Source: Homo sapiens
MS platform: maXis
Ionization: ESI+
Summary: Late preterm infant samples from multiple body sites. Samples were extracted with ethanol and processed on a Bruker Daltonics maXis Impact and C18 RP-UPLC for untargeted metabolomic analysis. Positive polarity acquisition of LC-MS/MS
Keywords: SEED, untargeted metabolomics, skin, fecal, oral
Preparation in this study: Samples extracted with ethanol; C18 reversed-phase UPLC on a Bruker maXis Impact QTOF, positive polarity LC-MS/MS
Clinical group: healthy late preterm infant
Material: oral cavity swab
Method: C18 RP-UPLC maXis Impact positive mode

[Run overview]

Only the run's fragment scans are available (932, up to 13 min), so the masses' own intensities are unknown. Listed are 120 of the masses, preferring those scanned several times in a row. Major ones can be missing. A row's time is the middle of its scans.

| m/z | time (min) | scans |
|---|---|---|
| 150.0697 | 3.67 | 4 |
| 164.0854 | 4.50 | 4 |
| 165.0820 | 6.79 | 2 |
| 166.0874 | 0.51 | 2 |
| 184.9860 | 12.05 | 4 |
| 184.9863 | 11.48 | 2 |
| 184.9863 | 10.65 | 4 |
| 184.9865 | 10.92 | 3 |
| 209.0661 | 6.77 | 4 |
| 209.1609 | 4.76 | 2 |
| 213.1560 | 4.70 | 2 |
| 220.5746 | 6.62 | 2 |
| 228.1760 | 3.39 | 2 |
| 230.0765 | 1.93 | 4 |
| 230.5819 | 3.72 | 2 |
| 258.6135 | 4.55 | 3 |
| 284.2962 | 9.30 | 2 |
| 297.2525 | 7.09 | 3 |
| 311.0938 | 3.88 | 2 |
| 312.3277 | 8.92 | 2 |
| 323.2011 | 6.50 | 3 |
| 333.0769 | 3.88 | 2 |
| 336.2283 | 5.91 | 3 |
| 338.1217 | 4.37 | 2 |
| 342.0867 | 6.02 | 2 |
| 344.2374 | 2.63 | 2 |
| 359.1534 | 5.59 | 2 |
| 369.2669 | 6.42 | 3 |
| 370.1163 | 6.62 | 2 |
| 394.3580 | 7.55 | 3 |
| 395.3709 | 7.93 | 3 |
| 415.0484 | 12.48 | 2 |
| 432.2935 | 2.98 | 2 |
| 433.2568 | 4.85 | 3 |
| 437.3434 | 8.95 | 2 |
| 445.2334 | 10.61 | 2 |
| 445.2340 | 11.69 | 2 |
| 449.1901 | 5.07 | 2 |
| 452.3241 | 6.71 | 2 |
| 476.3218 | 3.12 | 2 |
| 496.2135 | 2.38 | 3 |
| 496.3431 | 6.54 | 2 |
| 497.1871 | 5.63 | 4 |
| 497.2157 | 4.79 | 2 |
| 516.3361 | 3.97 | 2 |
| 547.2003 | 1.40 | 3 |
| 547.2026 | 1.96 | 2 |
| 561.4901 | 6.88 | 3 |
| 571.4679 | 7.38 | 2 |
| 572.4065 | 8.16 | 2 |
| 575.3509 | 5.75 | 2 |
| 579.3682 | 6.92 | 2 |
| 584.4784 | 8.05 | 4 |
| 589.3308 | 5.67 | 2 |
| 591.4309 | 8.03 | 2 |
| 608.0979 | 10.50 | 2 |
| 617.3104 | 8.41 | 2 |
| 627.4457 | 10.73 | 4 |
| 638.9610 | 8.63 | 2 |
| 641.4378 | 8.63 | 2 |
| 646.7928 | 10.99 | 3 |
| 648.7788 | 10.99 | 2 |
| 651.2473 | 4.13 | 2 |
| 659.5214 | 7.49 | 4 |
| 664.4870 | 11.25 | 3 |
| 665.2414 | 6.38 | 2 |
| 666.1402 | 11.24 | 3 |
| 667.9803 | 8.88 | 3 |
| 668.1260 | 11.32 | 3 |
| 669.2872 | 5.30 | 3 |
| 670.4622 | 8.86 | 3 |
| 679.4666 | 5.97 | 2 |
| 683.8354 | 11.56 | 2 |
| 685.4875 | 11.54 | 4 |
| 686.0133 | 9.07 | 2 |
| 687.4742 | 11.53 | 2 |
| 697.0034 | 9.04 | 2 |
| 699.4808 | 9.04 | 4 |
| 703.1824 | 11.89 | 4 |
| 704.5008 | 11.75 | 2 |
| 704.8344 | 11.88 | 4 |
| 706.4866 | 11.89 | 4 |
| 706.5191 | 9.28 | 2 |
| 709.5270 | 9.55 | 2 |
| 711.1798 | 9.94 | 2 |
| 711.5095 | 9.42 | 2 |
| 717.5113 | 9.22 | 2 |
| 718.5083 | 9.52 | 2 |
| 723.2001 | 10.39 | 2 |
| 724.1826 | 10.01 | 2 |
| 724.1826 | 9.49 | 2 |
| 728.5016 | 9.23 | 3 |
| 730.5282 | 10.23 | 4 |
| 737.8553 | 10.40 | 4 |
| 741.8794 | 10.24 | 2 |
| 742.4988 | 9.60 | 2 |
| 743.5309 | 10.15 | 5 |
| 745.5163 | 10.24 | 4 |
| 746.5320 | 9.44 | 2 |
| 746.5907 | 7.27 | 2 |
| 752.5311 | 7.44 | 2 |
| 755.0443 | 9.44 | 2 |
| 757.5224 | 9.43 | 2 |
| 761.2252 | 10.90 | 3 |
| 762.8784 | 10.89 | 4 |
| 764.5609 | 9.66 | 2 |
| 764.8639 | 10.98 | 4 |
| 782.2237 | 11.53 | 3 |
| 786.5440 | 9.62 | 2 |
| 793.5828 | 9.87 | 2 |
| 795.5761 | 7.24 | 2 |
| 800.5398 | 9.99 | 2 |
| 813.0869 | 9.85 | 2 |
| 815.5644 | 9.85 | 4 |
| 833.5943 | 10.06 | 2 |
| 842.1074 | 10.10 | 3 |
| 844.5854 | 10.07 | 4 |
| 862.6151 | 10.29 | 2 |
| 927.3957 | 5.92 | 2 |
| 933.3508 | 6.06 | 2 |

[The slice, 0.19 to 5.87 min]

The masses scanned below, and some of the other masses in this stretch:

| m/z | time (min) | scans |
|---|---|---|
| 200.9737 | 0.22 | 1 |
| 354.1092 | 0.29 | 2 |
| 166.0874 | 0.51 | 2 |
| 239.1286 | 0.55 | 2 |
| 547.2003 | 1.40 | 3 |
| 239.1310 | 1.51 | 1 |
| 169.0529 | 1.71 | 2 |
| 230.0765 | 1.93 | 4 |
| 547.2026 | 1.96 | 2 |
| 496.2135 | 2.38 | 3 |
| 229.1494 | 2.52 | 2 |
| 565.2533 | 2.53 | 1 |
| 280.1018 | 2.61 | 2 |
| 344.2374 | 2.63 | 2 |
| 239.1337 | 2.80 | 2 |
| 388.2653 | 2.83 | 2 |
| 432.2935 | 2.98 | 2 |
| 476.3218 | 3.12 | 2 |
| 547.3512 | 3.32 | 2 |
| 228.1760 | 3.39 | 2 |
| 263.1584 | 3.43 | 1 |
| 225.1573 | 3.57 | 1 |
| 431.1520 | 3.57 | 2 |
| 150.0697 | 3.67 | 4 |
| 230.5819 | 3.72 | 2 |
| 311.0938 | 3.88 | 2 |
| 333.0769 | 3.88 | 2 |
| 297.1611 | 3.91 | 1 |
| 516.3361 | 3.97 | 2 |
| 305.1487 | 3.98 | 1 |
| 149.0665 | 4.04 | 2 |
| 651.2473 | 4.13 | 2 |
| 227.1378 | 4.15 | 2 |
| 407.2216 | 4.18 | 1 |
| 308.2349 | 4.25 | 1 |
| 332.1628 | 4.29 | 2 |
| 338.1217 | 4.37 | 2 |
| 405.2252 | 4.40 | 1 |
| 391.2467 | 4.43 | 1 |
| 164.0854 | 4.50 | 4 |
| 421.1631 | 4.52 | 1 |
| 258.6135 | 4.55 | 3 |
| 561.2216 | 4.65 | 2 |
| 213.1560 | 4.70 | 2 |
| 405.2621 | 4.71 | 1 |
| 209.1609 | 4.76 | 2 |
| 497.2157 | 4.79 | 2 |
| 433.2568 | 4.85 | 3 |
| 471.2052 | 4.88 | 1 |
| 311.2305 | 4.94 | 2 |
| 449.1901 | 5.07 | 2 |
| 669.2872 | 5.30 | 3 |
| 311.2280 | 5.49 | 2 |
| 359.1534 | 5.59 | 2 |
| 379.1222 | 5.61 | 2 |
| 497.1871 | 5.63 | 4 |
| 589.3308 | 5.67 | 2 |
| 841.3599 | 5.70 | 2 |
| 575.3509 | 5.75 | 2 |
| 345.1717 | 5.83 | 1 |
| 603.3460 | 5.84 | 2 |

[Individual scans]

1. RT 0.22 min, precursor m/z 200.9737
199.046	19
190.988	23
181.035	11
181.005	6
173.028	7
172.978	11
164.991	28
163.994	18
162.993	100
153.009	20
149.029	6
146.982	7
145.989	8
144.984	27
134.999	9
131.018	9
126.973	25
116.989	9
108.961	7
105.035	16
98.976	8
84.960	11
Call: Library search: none. Formula: undetermined. Mass differences fit CO to 172.978, C2H2O3 to 126.973.

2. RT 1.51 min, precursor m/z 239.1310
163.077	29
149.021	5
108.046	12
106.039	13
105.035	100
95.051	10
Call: Ion C13H19O4+, likely [M+H]+ of C13H18O4; structure open. Estimated probability 0.81. Class: Benzene and substituted derivatives.
Annotated peaks:
- 163.077 C10H11O2+
- 105.035 C7H5O+
- 95.051 C6H7O+
Possible structures for C13H18O4 [M+H]+ (probability):
- 1-(2-hydroxypropoxy)propan-2-yl benzoate, CC(O)COCC(C)OC(=O)c1ccccc1 (0.08)
- 2-(2-hydroxypropoxy)propyl benzoate, CC(O)COC(C)COC(=O)c1ccccc1 (0.06)
- 3-(3-hydroxypropoxy)propyl benzoate, O=C(OCCCOCCCO)c1ccccc1 (0.06)
- 1-(1-hydroxypropan-2-yloxy)propan-2-yl benzoate, CC(CO)OCC(C)OC(=O)c1ccccc1 (0.03)
- 2-(1-hydroxypropan-2-yloxy)propyl benzoate, CC(CO)OC(C)COC(=O)c1ccccc1 (0.03)
- none of these (0.74)

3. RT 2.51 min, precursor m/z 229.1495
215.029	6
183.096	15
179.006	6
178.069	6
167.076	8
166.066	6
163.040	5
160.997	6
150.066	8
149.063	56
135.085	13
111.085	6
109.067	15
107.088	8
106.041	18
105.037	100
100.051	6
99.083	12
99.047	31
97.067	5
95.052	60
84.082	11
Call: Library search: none. Formula: undetermined. Small ions: 107.088 C8H11+, 84.082 C5H10N+.

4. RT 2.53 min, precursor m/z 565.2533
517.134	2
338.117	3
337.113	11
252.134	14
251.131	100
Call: Ion formula probably C24H38N4NaO10+. This ion alone may not settle the call. Estimated probability 0.53.
Annotated peaks:
- 251.131 C15H15N4+

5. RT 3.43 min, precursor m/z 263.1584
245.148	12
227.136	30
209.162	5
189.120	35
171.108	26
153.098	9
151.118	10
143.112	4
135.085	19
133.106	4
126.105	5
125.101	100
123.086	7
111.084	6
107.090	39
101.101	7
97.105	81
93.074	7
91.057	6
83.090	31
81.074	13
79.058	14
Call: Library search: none. Formula: undetermined. Mass differences fit H2O to 245.148, 2 H2O to 227.136.

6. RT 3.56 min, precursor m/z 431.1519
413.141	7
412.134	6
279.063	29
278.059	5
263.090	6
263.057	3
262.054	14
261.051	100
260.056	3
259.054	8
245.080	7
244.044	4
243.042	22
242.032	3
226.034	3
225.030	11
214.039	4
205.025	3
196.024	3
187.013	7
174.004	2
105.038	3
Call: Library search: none. Formula: undetermined.

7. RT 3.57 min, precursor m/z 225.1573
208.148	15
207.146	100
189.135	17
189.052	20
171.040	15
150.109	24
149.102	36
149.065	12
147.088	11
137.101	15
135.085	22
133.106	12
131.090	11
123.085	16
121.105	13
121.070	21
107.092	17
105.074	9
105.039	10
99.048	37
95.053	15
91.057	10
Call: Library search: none. Formula: undetermined. Mass differences fit H2O to 207.146, 2 H2O to 189.135.

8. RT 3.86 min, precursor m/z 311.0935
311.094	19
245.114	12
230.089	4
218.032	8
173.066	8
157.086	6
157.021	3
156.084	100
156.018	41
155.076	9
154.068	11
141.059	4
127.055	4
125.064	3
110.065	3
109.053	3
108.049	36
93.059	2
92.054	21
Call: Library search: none. Formula: undetermined.

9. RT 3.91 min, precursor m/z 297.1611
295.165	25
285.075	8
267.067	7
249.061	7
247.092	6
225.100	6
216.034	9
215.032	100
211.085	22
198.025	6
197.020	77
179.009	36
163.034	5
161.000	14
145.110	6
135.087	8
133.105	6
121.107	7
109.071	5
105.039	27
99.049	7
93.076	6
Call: Ion formula probably C18H21N2O2+. This scan alone may not settle the call. Some main peaks are unassigned, so the spectrum may be mixed.

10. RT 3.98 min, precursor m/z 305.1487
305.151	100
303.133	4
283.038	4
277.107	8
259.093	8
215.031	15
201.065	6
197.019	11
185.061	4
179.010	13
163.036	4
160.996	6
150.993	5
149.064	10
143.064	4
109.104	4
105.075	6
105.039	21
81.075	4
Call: Ion formula probably C19H22NaO2+. This ion alone may not settle the call.

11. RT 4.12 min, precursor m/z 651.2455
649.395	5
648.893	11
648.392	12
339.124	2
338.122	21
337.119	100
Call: Ion formula probably C34H36N4NaO8+. Estimated probability 0.64.

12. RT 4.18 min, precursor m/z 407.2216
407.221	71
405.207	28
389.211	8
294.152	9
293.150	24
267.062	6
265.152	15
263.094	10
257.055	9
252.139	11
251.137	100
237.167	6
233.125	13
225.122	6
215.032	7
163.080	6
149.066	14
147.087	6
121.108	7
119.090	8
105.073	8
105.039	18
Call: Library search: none. Candidate ion formulas, none certain: C18H35N2O6S+, score 0.22.

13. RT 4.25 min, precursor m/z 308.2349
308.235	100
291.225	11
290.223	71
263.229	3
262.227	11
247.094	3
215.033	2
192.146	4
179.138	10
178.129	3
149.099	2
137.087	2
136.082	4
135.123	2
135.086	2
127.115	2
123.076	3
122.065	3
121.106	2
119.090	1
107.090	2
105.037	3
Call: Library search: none. Candidate ion formulas, none certain: C17H30N3O2+, score 0.32. Mass differences fit H2O to 290.223.

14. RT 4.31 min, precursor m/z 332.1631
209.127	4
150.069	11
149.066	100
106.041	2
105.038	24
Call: Composition C16H27ClNO4+; not identified further. This scan alone may not settle the call. Some main peaks are unassigned, so the spectrum may be mixed.

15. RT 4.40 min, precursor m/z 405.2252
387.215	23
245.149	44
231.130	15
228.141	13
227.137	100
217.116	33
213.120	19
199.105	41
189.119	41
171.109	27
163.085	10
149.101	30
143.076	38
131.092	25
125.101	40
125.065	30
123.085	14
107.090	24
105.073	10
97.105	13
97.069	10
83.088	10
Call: Ion formula probably C21H34NaO6+. This ion alone may not settle the call. Some main peaks are unassigned, so the spectrum may be mixed.

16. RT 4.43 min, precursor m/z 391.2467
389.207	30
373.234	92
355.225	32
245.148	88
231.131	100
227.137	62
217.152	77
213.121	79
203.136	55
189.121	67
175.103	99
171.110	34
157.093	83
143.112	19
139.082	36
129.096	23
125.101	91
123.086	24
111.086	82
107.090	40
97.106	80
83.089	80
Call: Ion formula probably C21H36NaO5+. This ion alone may not settle the call. Some main peaks are unassigned, so the spectrum may be mixed.

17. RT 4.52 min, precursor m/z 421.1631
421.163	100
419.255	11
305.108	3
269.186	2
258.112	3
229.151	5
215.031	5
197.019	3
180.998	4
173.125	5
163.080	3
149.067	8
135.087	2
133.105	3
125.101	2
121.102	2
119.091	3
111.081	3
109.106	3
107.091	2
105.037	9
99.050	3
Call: Ion formula probably C23H26NaO6+. This ion alone may not settle the call.

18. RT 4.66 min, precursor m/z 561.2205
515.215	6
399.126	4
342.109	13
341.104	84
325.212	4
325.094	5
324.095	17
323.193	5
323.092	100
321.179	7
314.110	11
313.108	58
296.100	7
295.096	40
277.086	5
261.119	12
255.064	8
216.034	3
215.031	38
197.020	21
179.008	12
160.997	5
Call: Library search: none. Candidate ion formulas, none certain: C31H33N2O8+, score 0.12.

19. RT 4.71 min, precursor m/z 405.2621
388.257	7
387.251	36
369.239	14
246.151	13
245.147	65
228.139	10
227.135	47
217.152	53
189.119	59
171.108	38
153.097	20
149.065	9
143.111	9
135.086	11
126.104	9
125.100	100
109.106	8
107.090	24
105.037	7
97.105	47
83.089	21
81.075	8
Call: Ion formula probably C24H37O5+. This scan alone may not settle the call. Some main peaks are unassigned, so the spectrum may be mixed.

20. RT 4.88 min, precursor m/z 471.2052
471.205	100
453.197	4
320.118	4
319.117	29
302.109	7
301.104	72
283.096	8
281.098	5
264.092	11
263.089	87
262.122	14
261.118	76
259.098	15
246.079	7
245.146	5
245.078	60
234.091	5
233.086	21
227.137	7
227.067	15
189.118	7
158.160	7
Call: Ion formula probably C24H32NaO8+. This scan alone may not settle the call. Estimated probability 0.59.
Annotated peaks:
- 471.205 C24H32NaO8+ (precursor)
- 281.098 C12H18NaO6+
- 259.098 C15H15O4+
- 245.078 C12H14NaO4+
- 227.067 C12H12NaO3+

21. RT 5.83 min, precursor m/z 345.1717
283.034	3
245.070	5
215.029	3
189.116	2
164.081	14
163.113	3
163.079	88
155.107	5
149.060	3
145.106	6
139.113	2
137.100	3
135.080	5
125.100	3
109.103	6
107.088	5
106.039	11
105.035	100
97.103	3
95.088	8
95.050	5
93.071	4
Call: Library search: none. Formula: undetermined. Small ions: 109.103 C8H13+, 95.088 C7H11+.

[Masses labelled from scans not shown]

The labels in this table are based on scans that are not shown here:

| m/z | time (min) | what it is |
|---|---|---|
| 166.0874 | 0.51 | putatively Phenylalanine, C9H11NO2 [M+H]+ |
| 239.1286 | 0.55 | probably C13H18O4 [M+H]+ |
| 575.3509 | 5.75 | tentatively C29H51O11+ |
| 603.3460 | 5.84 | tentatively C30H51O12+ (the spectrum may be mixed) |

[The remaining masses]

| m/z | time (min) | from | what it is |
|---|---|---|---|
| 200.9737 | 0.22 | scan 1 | not assigned |
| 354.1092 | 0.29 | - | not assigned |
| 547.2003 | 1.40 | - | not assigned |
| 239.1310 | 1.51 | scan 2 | probably C13H18O4 [M+H]+ |
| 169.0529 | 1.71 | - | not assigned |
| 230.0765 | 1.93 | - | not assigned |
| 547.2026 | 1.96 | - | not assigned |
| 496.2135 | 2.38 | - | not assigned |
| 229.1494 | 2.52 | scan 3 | not assigned |
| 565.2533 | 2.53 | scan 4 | tentatively C24H38N4NaO10+ |
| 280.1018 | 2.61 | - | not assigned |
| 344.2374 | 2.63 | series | probably an ethoxylated polymer, in a series 44.026 Da apart in neutral mass |
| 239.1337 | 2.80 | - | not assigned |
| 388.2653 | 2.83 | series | probably an ethoxylated polymer, in a series 44.026 Da apart in neutral mass |
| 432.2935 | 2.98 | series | probably an ethoxylated polymer, in a series 44.026 Da apart in neutral mass |
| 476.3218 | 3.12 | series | probably an ethoxylated polymer, in a series 44.026 Da apart in neutral mass |
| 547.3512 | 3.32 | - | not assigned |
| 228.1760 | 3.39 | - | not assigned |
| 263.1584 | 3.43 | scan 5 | not assigned |
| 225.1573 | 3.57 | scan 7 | not assigned |
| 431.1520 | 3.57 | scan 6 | not assigned |
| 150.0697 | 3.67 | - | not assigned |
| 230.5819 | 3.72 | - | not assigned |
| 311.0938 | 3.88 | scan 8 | not assigned |
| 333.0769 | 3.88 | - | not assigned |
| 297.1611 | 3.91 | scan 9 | tentatively C18H21N2O2+ (the spectrum may be mixed) |
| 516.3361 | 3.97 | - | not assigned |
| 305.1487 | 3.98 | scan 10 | tentatively C19H22NaO2+ |
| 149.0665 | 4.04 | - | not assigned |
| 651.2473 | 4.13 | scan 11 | tentatively C34H36N4NaO8+ |
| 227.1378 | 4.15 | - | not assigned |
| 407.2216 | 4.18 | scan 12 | not assigned |
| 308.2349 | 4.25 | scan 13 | not assigned |
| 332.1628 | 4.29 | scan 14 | probably C16H27ClNO4+ (the spectrum may be mixed) |
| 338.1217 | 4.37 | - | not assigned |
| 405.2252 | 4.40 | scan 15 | tentatively C21H34NaO6+ (the spectrum may be mixed) |
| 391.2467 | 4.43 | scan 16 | tentatively C21H36NaO5+ (the spectrum may be mixed) |
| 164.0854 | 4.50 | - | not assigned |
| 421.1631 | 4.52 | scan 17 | tentatively C23H26NaO6+ |
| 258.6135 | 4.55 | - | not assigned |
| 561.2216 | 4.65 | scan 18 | not assigned |
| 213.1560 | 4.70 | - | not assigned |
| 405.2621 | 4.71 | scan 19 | tentatively C24H37O5+ (the spectrum may be mixed) |
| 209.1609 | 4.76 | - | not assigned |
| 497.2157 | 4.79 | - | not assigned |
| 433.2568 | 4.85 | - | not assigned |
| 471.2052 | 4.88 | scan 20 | tentatively C24H32NaO8+ |
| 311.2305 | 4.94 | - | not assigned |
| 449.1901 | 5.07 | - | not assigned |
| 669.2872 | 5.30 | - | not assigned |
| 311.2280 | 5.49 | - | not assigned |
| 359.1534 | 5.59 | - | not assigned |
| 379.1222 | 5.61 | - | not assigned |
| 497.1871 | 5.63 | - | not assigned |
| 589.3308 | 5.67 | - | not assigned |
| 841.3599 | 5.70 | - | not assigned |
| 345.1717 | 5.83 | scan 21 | not assigned |